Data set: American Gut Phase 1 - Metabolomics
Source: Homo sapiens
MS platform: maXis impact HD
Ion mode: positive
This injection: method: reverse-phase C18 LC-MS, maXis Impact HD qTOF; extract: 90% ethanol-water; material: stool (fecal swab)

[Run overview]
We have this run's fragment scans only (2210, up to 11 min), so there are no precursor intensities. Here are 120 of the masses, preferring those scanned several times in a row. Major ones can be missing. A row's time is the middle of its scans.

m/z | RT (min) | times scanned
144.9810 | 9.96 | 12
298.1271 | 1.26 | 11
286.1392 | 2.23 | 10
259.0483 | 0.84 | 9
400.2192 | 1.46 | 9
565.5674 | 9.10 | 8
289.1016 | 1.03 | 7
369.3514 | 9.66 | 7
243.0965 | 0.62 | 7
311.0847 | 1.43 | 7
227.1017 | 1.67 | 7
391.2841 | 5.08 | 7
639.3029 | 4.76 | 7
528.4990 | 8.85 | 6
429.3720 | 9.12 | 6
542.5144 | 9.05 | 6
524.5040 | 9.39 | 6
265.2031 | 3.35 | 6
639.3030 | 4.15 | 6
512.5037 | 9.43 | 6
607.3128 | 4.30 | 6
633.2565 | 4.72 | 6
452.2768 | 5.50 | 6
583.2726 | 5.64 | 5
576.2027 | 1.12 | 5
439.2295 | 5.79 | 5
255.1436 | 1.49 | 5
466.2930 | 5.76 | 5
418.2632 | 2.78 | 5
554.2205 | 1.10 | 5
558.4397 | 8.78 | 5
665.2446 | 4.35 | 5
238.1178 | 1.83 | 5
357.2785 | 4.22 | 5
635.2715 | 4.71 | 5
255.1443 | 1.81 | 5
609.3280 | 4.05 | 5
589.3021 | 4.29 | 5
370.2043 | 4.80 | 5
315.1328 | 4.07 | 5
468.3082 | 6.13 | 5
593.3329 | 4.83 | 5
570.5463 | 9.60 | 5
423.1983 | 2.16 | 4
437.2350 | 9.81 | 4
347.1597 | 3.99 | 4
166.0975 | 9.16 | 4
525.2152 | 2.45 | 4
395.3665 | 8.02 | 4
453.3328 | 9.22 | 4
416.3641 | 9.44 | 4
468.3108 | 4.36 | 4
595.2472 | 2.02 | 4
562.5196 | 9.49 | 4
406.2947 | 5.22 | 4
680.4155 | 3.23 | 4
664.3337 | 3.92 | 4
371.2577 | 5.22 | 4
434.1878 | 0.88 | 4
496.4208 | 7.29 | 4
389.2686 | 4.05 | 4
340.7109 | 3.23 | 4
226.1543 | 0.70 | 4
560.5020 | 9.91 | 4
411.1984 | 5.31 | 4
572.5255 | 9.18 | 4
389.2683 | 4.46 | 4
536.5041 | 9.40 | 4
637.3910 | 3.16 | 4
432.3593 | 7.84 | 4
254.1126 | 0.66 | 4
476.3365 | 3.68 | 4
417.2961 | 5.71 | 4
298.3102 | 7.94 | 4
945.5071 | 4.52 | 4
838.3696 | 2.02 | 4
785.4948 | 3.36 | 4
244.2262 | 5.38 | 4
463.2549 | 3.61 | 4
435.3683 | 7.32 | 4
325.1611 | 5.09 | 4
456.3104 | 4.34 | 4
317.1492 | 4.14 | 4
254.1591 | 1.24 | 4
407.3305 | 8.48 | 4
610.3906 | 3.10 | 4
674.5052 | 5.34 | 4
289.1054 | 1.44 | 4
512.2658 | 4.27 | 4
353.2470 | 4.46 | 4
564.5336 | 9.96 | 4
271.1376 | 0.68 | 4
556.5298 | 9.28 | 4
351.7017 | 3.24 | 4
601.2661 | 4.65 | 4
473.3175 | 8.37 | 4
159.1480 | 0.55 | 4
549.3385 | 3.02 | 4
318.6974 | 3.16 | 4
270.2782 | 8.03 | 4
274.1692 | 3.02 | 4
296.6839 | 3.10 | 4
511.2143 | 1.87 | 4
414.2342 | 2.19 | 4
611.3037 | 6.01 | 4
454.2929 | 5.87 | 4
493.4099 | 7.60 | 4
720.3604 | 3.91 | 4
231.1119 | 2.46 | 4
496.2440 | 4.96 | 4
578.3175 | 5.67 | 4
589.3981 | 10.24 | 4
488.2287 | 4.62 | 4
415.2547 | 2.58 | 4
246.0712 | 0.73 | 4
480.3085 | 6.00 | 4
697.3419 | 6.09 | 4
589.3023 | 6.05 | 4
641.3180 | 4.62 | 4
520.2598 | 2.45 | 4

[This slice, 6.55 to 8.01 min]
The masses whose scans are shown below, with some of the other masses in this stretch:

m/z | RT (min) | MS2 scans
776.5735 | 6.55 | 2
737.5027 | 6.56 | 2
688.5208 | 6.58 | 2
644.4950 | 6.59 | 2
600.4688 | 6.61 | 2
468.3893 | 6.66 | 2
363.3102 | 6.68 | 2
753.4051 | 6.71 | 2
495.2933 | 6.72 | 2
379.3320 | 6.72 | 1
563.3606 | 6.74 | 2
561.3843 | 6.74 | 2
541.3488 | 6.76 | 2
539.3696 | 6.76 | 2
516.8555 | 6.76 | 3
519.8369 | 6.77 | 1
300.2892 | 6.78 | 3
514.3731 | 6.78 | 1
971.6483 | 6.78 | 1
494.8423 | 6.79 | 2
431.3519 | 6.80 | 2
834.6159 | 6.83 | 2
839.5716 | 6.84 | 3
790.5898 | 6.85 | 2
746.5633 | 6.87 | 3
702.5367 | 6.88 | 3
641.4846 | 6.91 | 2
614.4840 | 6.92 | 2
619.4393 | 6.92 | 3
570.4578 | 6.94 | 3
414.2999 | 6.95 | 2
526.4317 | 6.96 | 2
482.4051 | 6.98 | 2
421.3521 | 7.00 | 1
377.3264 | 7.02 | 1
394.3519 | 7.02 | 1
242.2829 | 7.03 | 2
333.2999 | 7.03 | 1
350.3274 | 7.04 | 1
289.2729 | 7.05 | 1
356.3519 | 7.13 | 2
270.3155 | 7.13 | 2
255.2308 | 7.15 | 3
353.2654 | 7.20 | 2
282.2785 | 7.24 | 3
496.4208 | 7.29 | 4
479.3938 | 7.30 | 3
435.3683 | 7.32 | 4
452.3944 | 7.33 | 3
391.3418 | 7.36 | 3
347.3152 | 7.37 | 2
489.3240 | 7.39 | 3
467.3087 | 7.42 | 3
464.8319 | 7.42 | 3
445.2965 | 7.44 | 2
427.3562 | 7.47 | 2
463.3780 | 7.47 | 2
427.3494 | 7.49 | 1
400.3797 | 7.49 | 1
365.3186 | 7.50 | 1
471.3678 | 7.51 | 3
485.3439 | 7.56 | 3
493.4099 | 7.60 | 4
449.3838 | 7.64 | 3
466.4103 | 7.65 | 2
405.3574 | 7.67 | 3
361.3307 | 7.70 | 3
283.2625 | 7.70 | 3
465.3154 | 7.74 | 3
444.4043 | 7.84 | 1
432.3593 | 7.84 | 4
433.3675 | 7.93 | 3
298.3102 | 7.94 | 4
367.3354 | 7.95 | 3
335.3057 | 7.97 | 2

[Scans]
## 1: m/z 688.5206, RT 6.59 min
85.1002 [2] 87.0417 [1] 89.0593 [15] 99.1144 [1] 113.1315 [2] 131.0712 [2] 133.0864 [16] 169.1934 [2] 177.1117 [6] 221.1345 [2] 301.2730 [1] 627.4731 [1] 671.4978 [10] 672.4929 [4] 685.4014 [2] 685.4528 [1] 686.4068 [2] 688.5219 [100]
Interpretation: Composition C34H74NO12+; not identified further. Class: Organooxygen compounds.
Fragment ions:
85.1002 = C6H13+
89.0593 = C4H9O2+
113.1315 = C8H17+
169.1934 = C12H25+
177.1117 = C8H17O4+
301.2730 = C18H37O3+
688.5219 = C34H74NO12+ (precursor)

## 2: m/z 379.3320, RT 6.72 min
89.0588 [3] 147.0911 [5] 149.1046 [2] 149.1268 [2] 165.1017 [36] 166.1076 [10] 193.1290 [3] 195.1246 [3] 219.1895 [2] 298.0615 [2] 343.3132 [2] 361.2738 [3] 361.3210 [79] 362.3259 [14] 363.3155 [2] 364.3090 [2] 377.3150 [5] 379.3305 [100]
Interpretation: The ion is best explained as C23H43N2O2+.
Fragment ions:
147.0911 = C9H11N2+
165.1017 = C9H13N2O+
361.3210 = C23H41N2O+ (H2O lost)
379.3305 = C23H43N2O2+ (precursor)

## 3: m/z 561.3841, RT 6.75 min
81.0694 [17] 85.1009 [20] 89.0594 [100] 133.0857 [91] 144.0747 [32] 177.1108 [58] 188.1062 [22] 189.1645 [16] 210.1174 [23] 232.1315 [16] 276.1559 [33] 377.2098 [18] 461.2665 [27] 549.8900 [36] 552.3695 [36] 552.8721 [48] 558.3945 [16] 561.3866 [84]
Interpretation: Small ions: 144.0747 C5H10N3O2+, 133.0857 C6H13O3+, 89.0594 C4H9O2+, 85.1009 C6H13+, 81.0694 C6H9+. Possible markers: 133.0857 (polyethylene glycol unit), 89.0594 (polyethylene glycol unit). No confident formula. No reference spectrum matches.

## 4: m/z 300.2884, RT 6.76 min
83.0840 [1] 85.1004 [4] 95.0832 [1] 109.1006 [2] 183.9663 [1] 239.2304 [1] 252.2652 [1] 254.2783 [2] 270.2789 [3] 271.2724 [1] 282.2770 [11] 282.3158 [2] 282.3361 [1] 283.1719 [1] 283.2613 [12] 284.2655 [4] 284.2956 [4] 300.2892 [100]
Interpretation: Tentatively Palmitoylethanolamide, CCCCCCCCCCCCCCCC(=O)NCCO or a related isomer (C18H37NO2, [M+H]+).
Ranked candidates for C18H37NO2 [M+H]+:
Palmitoylethanolamide, CCCCCCCCCCCCCCCC(=O)NCCO, p=26%
not listed, p=74%
Fragment ions:
83.0840 = C6H11+
85.1004 = C6H13+
109.1006 = C8H13+
252.2652 = C17H34N+ (CH4O2 lost)
270.2789 = C17H36NO+ (CH2O lost)
282.2770 = C18H36NO+ (H2O lost)
283.2613 = C18H35O2+ (NH3 lost)
300.2892 = C18H38NO2+ (precursor)

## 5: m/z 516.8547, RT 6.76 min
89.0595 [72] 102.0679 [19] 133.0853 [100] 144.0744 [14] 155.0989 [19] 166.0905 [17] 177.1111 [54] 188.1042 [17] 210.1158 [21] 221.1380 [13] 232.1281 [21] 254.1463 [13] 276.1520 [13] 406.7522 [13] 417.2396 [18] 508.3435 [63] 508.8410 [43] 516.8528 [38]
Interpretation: Small ions: 89.0595 C4H9O2+. Possible markers: 89.0595 (polyethylene glycol unit). No confident formula. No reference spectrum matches.

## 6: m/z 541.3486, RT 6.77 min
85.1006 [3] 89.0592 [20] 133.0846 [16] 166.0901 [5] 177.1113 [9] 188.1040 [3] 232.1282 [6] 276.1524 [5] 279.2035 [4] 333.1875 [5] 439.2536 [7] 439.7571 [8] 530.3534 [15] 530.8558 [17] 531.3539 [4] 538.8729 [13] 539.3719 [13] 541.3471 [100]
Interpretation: Small ions: 89.0592 C4H9O2+, 85.1006 C6H13+. Possible markers: 89.0592 (polyethylene glycol unit). No confident formula. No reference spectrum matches.

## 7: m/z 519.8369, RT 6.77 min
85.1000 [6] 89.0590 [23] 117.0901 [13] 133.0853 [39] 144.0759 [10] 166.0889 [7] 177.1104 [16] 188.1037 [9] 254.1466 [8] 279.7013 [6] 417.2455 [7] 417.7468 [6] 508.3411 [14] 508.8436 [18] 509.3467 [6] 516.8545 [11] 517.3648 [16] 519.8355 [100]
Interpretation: Small ions: 89.0590 C4H9O2+, 85.1000 C6H13+. Possible markers: 89.0590 (polyethylene glycol unit). No confident formula. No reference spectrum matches.

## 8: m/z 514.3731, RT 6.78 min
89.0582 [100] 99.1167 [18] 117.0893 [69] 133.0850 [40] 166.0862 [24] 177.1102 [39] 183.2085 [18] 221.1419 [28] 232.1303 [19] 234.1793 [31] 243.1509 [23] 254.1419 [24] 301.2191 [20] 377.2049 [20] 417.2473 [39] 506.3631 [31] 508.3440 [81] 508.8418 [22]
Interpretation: Best ion formula, uncertain: C28H52NO7+.
Fragment ions:
99.1167 = C7H15+
117.0893 = C6H13O2+
166.0862 = C9H12NO2+
183.2085 = C13H27+
232.1303 = C14H18NO2+

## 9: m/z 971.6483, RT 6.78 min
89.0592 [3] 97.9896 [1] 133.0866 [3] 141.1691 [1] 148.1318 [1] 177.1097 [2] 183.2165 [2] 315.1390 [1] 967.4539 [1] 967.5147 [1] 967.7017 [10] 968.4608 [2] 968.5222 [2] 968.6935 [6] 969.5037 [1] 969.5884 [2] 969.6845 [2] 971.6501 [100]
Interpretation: Small ions: 148.1318 C7H18NO2+, 89.0592 C4H9O2+. Possible markers: 89.0592 (polyethylene glycol unit). No confident formula. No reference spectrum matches.

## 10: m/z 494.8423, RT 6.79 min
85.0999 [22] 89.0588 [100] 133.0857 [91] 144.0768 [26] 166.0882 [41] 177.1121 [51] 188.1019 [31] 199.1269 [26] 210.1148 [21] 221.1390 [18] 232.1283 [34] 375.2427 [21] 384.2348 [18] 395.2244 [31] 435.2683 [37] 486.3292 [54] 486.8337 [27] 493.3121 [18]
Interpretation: Small ions: 133.0857 C6H13O3+, 89.0588 C4H9O2+, 85.0999 C6H13+. Possible markers: 133.0857 (polyethylene glycol unit), 89.0588 (polyethylene glycol unit). No confident formula. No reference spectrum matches.

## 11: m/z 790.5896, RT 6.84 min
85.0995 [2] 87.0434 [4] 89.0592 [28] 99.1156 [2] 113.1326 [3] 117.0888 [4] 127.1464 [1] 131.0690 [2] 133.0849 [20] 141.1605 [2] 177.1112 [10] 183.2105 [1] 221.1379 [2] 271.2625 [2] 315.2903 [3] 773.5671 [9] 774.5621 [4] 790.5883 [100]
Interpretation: Likely formula C39H80O14 ([M+NH4]+, ion C39H84NO14+). Class: Organooxygen compounds.
Ranked candidates for C39H80O14 [M+NH4]+:
CCCCCCCCCCCCCOCCOCCOCCOCCOCCOCCOCCOCCOCCOCCOCCOCCOCCO, p=37%
CC(C)CCCCCCCCCCOCCOCCOCCOCCOCCOCCOCCOCCOCCOCCOCCOCCOCCO, p=6%
not listed, p=57%
Fragment ions:
85.0995 = C6H13+
87.0434 = C4H7O2+
89.0592 = C4H9O2+
99.1156 = C7H15+
113.1326 = C8H17+
127.1464 = C9H19+
131.0690 = C6H11O3+
133.0849 = C6H13O3+
177.1112 = C8H17O4+
183.2105 = C13H27+
221.1379 = C10H21O5+
271.2625 = C17H35O2+
790.5883 = C39H84NO14+ (precursor)

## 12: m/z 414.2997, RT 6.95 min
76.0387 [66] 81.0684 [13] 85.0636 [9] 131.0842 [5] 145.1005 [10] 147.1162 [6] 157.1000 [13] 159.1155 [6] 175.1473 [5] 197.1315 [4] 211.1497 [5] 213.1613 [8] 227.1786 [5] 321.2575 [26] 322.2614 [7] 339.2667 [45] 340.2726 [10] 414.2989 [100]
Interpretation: Composition C26H40NO3+; not identified further. Class: Steroids and steroid derivatives.
Fragment ions:
76.0387 = C2H6NO2+
81.0684 = C6H9+
85.0636 = C5H9O+
131.0842 = C10H11+
145.1005 = C11H13+
147.1162 = C11H15+
157.1000 = C12H13+
159.1155 = C12H15+
175.1473 = C13H19+
197.1315 = C15H17+
213.1613 = C16H21+
227.1786 = C17H23+ (C9H17NO3 lost)
321.2575 = C24H33+ (C2H7NO3 lost)
339.2667 = C24H35O+ (C2H5NO2 lost)
414.2989 = C26H40NO3+ (precursor)

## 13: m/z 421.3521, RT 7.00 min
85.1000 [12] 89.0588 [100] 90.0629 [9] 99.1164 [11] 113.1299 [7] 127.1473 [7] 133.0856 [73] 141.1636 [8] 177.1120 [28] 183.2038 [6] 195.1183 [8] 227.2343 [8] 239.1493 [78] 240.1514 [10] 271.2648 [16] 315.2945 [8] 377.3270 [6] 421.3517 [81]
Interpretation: Likely formula C23H48O6 ([M+H]+, ion C23H49O6+). Class: Organooxygen compounds.
Ranked candidates for C23H48O6 [M+H]+:
2-[2-[2-[2-(2-tridecoxyethoxy)ethoxy]ethoxy]ethoxy]ethanol, CCCCCCCCCCCCCOCCOCCOCCOCCOCCO, p=46%
CC(C)CC(C)CC(C)CC(C)COCCOCCOCCOCCOCCO, p=4%
CC(C)CC(C)CCCC(C)CCOCCOCCOCCOCCOCCO, p=3%
not listed, p=47%
Fragment ions:
85.1000 = C6H13+
99.1164 = C7H15+
127.1473 = C9H19+
141.1636 = C10H21+
227.2343 = C15H31O+ (C8H18O5 lost)
421.3517 = C23H49O6+ (precursor)

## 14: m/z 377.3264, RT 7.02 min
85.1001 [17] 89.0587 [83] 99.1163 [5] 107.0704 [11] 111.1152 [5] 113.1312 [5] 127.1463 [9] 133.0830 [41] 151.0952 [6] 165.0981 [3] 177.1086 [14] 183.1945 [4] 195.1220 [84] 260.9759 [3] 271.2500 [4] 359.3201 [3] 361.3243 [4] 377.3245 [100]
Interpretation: Likely formula C21H44O5 ([M+H]+, ion C21H45O5+). Class: Organooxygen compounds.
Ranked candidates for C21H44O5 [M+H]+:
2-[2-[2-(2-tridecoxyethoxy)ethoxy]ethoxy]ethanol, CCCCCCCCCCCCCOCCOCCOCCOCCO, p=43%
2-[2-[2-[2-(11-methyldodecoxy)ethoxy]ethoxy]ethoxy]ethanol, CC(C)CCCCCCCCCCOCCOCCOCCOCCO, p=5%
not listed, p=52%
Fragment ions:
85.1001 = C6H13+
99.1163 = C7H15+
107.0704 = C4H11O3+
111.1152 = C8H15+
113.1312 = C8H17+
127.1463 = C9H19+
151.0952 = C6H15O4+
195.1220 = C8H19O5+ (C13H26 lost)
377.3245 = C21H45O5+ (precursor)

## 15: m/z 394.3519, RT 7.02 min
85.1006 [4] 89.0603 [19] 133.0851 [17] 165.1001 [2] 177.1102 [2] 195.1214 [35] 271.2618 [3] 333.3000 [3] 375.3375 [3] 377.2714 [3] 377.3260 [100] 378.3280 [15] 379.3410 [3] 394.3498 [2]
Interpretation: Comes out with scan 14, and together they fit one molecule, C21H44O5, as [M+H]+ there and [M+NH4]+ here. The ion is then C21H48NO5+.
Ranked candidates for C21H44O5 [M+NH4]+:
2-[2-[2-(2-tridecoxyethoxy)ethoxy]ethoxy]ethanol, CCCCCCCCCCCCCOCCOCCOCCOCCO, p=26%
2-[2-[2-[2-(11-methyldodecoxy)ethoxy]ethoxy]ethoxy]ethanol, CC(C)CCCCCCCCCCOCCOCCOCCOCCO, p=3%
not listed, p=71%
Fragment ions:
85.1006 = C6H13+
195.1214 = C8H19O5+ (C13H29N lost)
377.3260 = C21H45O5+ (NH3 lost)
394.3498 = C21H48NO5+ (precursor)

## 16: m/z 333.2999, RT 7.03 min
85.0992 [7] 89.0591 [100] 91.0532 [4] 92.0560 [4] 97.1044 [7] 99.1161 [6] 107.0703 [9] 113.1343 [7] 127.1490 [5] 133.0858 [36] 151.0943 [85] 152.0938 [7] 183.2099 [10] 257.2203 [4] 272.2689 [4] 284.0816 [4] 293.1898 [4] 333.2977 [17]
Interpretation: Tentatively 2-[2-(2-tridecoxyethoxy)ethoxy]ethanol, CCCCCCCCCCCCCOCCOCCOCCO or a related isomer (C19H40O4, [M+H]+). Class: Organooxygen compounds.
Fragment ions:
91.0532 = C7H7+
99.1161 = C7H15+
107.0703 = C4H11O3+
151.0943 = C6H15O4+ (C13H26 lost)
183.2099 = C13H27+ (C6H14O4 lost)
333.2977 = C19H41O4+ (precursor)

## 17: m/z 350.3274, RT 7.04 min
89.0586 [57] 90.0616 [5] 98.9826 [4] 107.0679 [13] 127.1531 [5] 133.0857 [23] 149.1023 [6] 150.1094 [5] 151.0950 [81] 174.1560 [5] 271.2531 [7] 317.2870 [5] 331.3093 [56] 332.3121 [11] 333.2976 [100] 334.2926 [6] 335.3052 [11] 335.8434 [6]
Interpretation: Elutes with scan 16, and the two masses fit one molecule, C19H40O4, as [M+H]+ there and [M+NH4]+ here. The ion is then C19H44NO4+.
Ranked candidates for C19H40O4 [M+NH4]+:
2-[2-(2-tridecoxyethoxy)ethoxy]ethanol, CCCCCCCCCCCCCOCCOCCOCCO, p=40%
2-[2-[2-(11-methyldodecoxy)ethoxy]ethoxy]ethanol, CC(C)CCCCCCCCCCOCCOCCOCCO, p=6%
not listed, p=54%
Fragment ions:
151.0950 = C6H15O4+ (C13H29N lost)
333.2976 = C19H41O4+ (NH3 lost)
334.2926 = C18H40NO4+ (CH4 lost)

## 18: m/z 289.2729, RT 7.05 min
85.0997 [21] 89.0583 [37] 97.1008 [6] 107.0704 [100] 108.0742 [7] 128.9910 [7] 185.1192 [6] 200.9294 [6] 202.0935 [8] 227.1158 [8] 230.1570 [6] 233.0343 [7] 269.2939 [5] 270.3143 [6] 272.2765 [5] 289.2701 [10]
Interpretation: Candidate ion formulas, none certain: C17H37O3+ 0.54. The first would be C17H36O3 as [M+H]+. Assuming C17H37O3+: fragment formulas: 107.0704 C4H11O3+, 97.1008 C7H13+, 85.0997 C6H13+. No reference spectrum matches.

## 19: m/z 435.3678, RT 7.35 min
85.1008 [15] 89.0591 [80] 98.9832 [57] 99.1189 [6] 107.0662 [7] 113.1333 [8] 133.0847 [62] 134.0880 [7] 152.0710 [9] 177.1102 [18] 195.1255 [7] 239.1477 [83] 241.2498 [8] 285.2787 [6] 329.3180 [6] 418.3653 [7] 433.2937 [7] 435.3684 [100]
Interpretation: Likely formula C24H50O6 ([M+H]+, ion C24H51O6+). Class: Organooxygen compounds.
Ranked candidates for C24H50O6 [M+H]+:
CCCCCCCCCCCCCCOCCOCCOCCOCCOCCO, p=47%
not listed, p=53%
Fragment ions:
85.1008 = C6H13+
239.1477 = C10H23O6+ (C14H28 lost)
241.2498 = C16H33O+ (C8H18O5 lost)
285.2787 = C18H37O2+ (C6H14O4 lost)
435.3684 = C24H51O6+ (precursor)

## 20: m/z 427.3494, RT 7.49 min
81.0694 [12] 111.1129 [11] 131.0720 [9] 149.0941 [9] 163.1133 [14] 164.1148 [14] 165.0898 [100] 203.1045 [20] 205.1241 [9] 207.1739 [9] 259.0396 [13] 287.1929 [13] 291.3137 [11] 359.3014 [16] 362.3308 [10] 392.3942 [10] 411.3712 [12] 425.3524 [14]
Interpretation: Small ions: 81.0694 C6H9+. No confident formula. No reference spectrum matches.

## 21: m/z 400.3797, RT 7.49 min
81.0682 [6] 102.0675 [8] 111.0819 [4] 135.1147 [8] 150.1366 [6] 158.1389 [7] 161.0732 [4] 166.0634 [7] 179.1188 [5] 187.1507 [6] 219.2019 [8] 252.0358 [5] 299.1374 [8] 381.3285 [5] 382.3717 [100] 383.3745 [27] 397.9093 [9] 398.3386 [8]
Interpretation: Best ion formula, uncertain: C24H50NO3+.

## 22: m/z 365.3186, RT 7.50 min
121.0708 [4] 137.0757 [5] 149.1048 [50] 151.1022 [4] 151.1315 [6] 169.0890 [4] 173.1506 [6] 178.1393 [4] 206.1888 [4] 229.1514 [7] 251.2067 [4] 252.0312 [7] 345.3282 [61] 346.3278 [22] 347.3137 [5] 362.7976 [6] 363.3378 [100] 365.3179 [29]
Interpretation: Best ion formula, uncertain: C25H42Na+. This ion alone may not settle the call. Much of the strong signal is not assigned to this ion.

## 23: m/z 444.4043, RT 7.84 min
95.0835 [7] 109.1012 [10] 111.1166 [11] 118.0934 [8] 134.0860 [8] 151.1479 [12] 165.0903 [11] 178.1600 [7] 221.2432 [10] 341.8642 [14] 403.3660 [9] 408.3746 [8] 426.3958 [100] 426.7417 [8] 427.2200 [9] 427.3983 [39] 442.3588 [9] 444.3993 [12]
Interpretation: Best ion formula, uncertain: C26H54NO4+.

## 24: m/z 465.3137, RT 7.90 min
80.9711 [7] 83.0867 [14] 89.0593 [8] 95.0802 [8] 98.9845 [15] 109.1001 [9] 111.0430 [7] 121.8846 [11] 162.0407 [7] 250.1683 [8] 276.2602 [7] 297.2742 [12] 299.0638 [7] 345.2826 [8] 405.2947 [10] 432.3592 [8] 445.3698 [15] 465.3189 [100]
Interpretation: Best ion formula, uncertain: C25H46NaO6+. A better scan would help confirm this.

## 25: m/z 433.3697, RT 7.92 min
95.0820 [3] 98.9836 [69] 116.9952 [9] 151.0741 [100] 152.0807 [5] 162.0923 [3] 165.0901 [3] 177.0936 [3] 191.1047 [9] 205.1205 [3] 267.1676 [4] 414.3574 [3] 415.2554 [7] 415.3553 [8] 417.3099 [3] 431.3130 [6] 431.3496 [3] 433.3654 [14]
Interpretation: Best ion formula, uncertain: C28H49O3+.
Ranked candidates for C28H48O3 [M+H]+:
13'-Hydroxy-gamma-tocopherol, Cc1c(O)cc2c(c1C)OC(C)(CCCC(C)CCCC(C)CCCC(C)CO)CC2, p=23%
Cc1cc(O)c(C)c2c1OC(C)(CCCC(C)CCCC(C)CCCC(C)CO)CC2 (in silico), p=5%
not listed, p=72%
Fragment ions:
151.0741 = C9H11O2+
191.1047 = C12H15O2+
415.3553 = C28H47O2+ (H2O lost)
433.3654 = C28H49O3+ (precursor)

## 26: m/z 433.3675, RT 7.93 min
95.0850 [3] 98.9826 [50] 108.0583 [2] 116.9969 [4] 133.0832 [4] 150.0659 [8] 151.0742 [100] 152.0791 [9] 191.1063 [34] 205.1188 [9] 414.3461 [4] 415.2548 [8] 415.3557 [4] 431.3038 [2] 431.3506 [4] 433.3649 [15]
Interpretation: Best ion formula, uncertain: C28H49O3+.
Ranked candidates for C28H48O3 [M+H]+:
13'-Hydroxy-gamma-tocopherol, Cc1c(O)cc2c(c1C)OC(C)(CCCC(C)CCCC(C)CCCC(C)CO)CC2, p=24%
Cc1cc(O)c(C)c2c1OC(C)(CCCC(C)CCCC(C)CCCC(C)CO)CC2 (in silico), p=5%
not listed, p=71%
Fragment ions:
151.0742 = C9H11O2+
191.1063 = C12H15O2+
415.3557 = C28H47O2+ (H2O lost)
433.3649 = C28H49O3+ (precursor)

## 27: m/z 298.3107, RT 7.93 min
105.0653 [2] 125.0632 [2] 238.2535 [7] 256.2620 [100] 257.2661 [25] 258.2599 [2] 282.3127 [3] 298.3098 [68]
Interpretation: Likely formula C19H39NO ([M+H]+, ion C19H40NO+). A better scan would help confirm this.
Ranked candidates for C19H39NO [M+H]+:
Hexadecanoic acid propylamide, CCCCCCCCCCCCCCCC(=O)NCCC, p=15%
Palmitoylisopropylamide, CCCCCCCCCCCCCCCC(=O)NC(C)C, p=5%
not listed, p=80%
Fragment ions:
256.2620 = C16H34NO+ (C3H6 lost)
298.3098 = C19H40NO+ (precursor)

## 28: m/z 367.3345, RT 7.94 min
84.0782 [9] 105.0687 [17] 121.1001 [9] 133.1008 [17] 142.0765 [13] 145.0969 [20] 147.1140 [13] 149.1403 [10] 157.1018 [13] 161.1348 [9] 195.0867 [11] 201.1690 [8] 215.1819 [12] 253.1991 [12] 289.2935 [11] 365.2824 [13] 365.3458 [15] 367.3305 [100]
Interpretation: Composition C27H43+; not identified further. A better scan would help confirm this.

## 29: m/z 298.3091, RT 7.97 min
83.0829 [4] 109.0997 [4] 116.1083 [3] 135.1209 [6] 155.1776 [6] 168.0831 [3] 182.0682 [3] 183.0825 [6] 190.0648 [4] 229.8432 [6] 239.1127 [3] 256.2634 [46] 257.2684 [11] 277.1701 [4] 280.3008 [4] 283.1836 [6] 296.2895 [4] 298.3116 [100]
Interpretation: Candidate ion formulas, none certain: C19H40NO+ 0.87. The first would be C19H39NO as [M+H]+. Assuming C19H40NO+: peaks explained: 256.2634 C16H34NO+, 155.1776 C11H23+, 109.0997 C8H13+. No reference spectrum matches.

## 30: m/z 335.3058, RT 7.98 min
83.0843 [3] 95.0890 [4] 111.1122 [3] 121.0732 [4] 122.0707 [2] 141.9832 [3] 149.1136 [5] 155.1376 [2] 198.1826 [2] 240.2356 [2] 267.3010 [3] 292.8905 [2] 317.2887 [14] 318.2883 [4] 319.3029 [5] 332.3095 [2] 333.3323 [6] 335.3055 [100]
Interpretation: Best ion formula, uncertain: C21H39N2O+. A better scan would help confirm this.

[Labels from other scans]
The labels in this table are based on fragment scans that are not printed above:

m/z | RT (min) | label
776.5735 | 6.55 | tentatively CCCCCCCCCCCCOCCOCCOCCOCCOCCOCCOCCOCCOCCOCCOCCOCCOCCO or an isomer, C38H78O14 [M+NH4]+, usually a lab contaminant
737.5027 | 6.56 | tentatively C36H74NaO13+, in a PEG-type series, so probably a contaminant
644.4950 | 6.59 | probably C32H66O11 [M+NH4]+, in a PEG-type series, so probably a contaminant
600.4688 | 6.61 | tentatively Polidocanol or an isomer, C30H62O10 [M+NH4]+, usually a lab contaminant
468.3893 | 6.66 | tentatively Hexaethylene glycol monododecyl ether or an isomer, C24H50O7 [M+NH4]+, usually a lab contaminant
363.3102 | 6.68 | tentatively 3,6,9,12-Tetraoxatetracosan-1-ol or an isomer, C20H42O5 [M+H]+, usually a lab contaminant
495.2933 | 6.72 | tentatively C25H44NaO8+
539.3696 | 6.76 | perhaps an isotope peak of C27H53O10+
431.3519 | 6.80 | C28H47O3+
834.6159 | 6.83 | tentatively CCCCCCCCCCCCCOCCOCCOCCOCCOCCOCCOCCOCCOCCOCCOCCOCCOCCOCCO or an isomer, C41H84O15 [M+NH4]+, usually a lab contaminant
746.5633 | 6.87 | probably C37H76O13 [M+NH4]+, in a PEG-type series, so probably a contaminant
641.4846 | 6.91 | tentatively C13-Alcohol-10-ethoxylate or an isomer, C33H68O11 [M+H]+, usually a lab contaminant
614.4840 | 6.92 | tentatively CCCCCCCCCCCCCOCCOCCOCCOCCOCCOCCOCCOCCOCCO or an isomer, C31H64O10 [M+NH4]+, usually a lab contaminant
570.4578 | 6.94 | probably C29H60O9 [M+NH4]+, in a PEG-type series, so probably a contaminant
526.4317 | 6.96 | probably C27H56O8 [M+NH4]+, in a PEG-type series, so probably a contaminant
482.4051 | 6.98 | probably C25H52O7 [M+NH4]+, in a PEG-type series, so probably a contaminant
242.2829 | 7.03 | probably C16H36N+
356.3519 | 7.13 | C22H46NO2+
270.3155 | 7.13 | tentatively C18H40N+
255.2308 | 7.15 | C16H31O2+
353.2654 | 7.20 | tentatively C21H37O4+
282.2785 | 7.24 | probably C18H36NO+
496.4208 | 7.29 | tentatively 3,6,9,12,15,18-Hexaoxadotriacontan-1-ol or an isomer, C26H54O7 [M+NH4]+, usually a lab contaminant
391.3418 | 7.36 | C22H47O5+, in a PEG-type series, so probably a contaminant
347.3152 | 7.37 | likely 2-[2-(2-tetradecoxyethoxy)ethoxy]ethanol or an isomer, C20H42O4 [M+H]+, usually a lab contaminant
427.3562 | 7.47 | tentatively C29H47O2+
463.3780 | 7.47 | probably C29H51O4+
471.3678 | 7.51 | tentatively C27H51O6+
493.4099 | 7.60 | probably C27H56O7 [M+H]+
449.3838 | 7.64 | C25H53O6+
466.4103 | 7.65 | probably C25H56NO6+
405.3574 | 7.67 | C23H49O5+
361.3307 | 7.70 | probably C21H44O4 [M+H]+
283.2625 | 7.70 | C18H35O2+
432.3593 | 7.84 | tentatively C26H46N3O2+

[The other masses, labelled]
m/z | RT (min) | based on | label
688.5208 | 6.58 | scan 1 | C34H74NO12+, in a PEG-type series, so probably a contaminant
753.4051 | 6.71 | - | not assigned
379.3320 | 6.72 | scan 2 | C23H43N2O2+
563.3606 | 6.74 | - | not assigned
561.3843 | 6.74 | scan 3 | not assigned
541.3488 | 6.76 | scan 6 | not assigned
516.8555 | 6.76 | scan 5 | not assigned
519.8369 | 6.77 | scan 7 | not assigned
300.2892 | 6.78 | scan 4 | tentatively Palmitoylethanolamide or an isomer, C18H37NO2 [M+H]+
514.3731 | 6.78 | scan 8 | tentatively C28H52NO7+
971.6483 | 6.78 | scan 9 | not assigned
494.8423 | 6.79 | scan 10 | not assigned
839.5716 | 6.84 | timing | probably [M+Na]+ of the molecule that gives 834.6159 (C41H84O15), usually a lab contaminant
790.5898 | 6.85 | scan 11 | probably C39H80O14 [M+NH4]+, in a PEG-type series, so probably a contaminant
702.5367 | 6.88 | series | probably a PEG-type polymer or detergent, one of a series with steps of C2H4O
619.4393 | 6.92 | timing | probably [M+Na]+ of the molecule that gives 614.4840 (tentatively CCCCCCCCCCCCCOCCOCCOCCOCCOCCOCCOCCOCCOCCO or an isomer), usually a lab contaminant
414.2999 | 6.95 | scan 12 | C26H40NO3+
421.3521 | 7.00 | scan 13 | probably C23H48O6 [M+H]+, in a PEG-type series, so probably a contaminant
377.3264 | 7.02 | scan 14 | probably C21H44O5 [M+H]+, in a PEG-type series, so probably a contaminant
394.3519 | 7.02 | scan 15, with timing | probably [M+NH4]+ of the molecule that gives 377.3264 (C21H44O5), in a PEG-type series, so probably a contaminant
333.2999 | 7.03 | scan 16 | tentatively 2-[2-(2-tridecoxyethoxy)ethoxy]ethanol or an isomer, C19H40O4 [M+H]+, usually a lab contaminant
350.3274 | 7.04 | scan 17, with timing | probably [M+NH4]+ of the molecule that gives 333.2999 (tentatively 2-[2-(2-tridecoxyethoxy)ethoxy]ethanol or an isomer), usually a lab contaminant
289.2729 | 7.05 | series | probably a PEG-type polymer or detergent, one of a series with steps of C2H4O
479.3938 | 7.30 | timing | probably [M+H]+ of the molecule that gives 496.4208 (tentatively 3,6,9,12,15,18-Hexaoxadotriacontan-1-ol or an isomer), usually a lab contaminant
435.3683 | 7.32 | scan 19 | probably C24H50O6 [M+H]+, in a PEG-type series, so probably a contaminant
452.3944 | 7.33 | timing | probably [M+NH4]+ of the molecule that gives 435.3683 (C24H50O6), in a PEG-type series, so probably a contaminant
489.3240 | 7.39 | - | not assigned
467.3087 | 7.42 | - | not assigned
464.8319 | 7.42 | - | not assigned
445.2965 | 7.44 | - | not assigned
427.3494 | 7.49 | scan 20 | not assigned
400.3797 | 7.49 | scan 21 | tentatively C24H50NO3+
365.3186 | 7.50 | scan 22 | tentatively C25H42Na+ (the spectrum may be mixed)
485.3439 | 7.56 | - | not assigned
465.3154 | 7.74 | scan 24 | tentatively C25H46NaO6+
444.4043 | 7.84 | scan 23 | tentatively C26H54NO4+
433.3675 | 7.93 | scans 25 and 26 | tentatively C28H49O3+
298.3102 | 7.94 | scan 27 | probably C19H39NO [M+H]+
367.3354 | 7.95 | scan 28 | probably C27H43+
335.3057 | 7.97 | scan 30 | tentatively C21H39N2O+

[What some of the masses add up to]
- At 6.83 min, 2 masses probably come from one molecule, tentatively CCCCCCCCCCCCCOCCOCCOCCOCCOCCOCCOCCOCCOCCOCCOCCOCCOCCOCCO or an isomer (C41H84O15), usually a lab contaminant: 834.6159 [M+NH4]+ and 839.5716 [M+Na]+.
- At 6.92 min, 2 masses probably come from one molecule, tentatively CCCCCCCCCCCCCOCCOCCOCCOCCOCCOCCOCCOCCOCCO or an isomer (C31H64O10), usually a lab contaminant: 614.4840 [M+NH4]+ and 619.4393 [M+Na]+.
- At 7.02 min, 2 masses probably come from one molecule, C21H44O5, in a PEG-type series, so probably a contaminant: 377.3264 [M+H]+ and 394.3519 [M+NH4]+.
- At 7.03 min, 2 masses probably come from one molecule, tentatively 2-[2-(2-tridecoxyethoxy)ethoxy]ethanol or an isomer (C19H40O4), usually a lab contaminant: 333.2999 [M+H]+ and 350.3274 [M+NH4]+.
- At 7.29 min, 2 masses probably come from one molecule, tentatively 3,6,9,12,15,18-Hexaoxadotriacontan-1-ol or an isomer (C26H54O7), usually a lab contaminant: 496.4208 [M+NH4]+ and 479.3938 [M+H]+.
- At 7.32 min, 2 masses probably come from one molecule, C24H50O6, in a PEG-type series, so probably a contaminant: 435.3683 [M+H]+ and 452.3944 [M+NH4]+.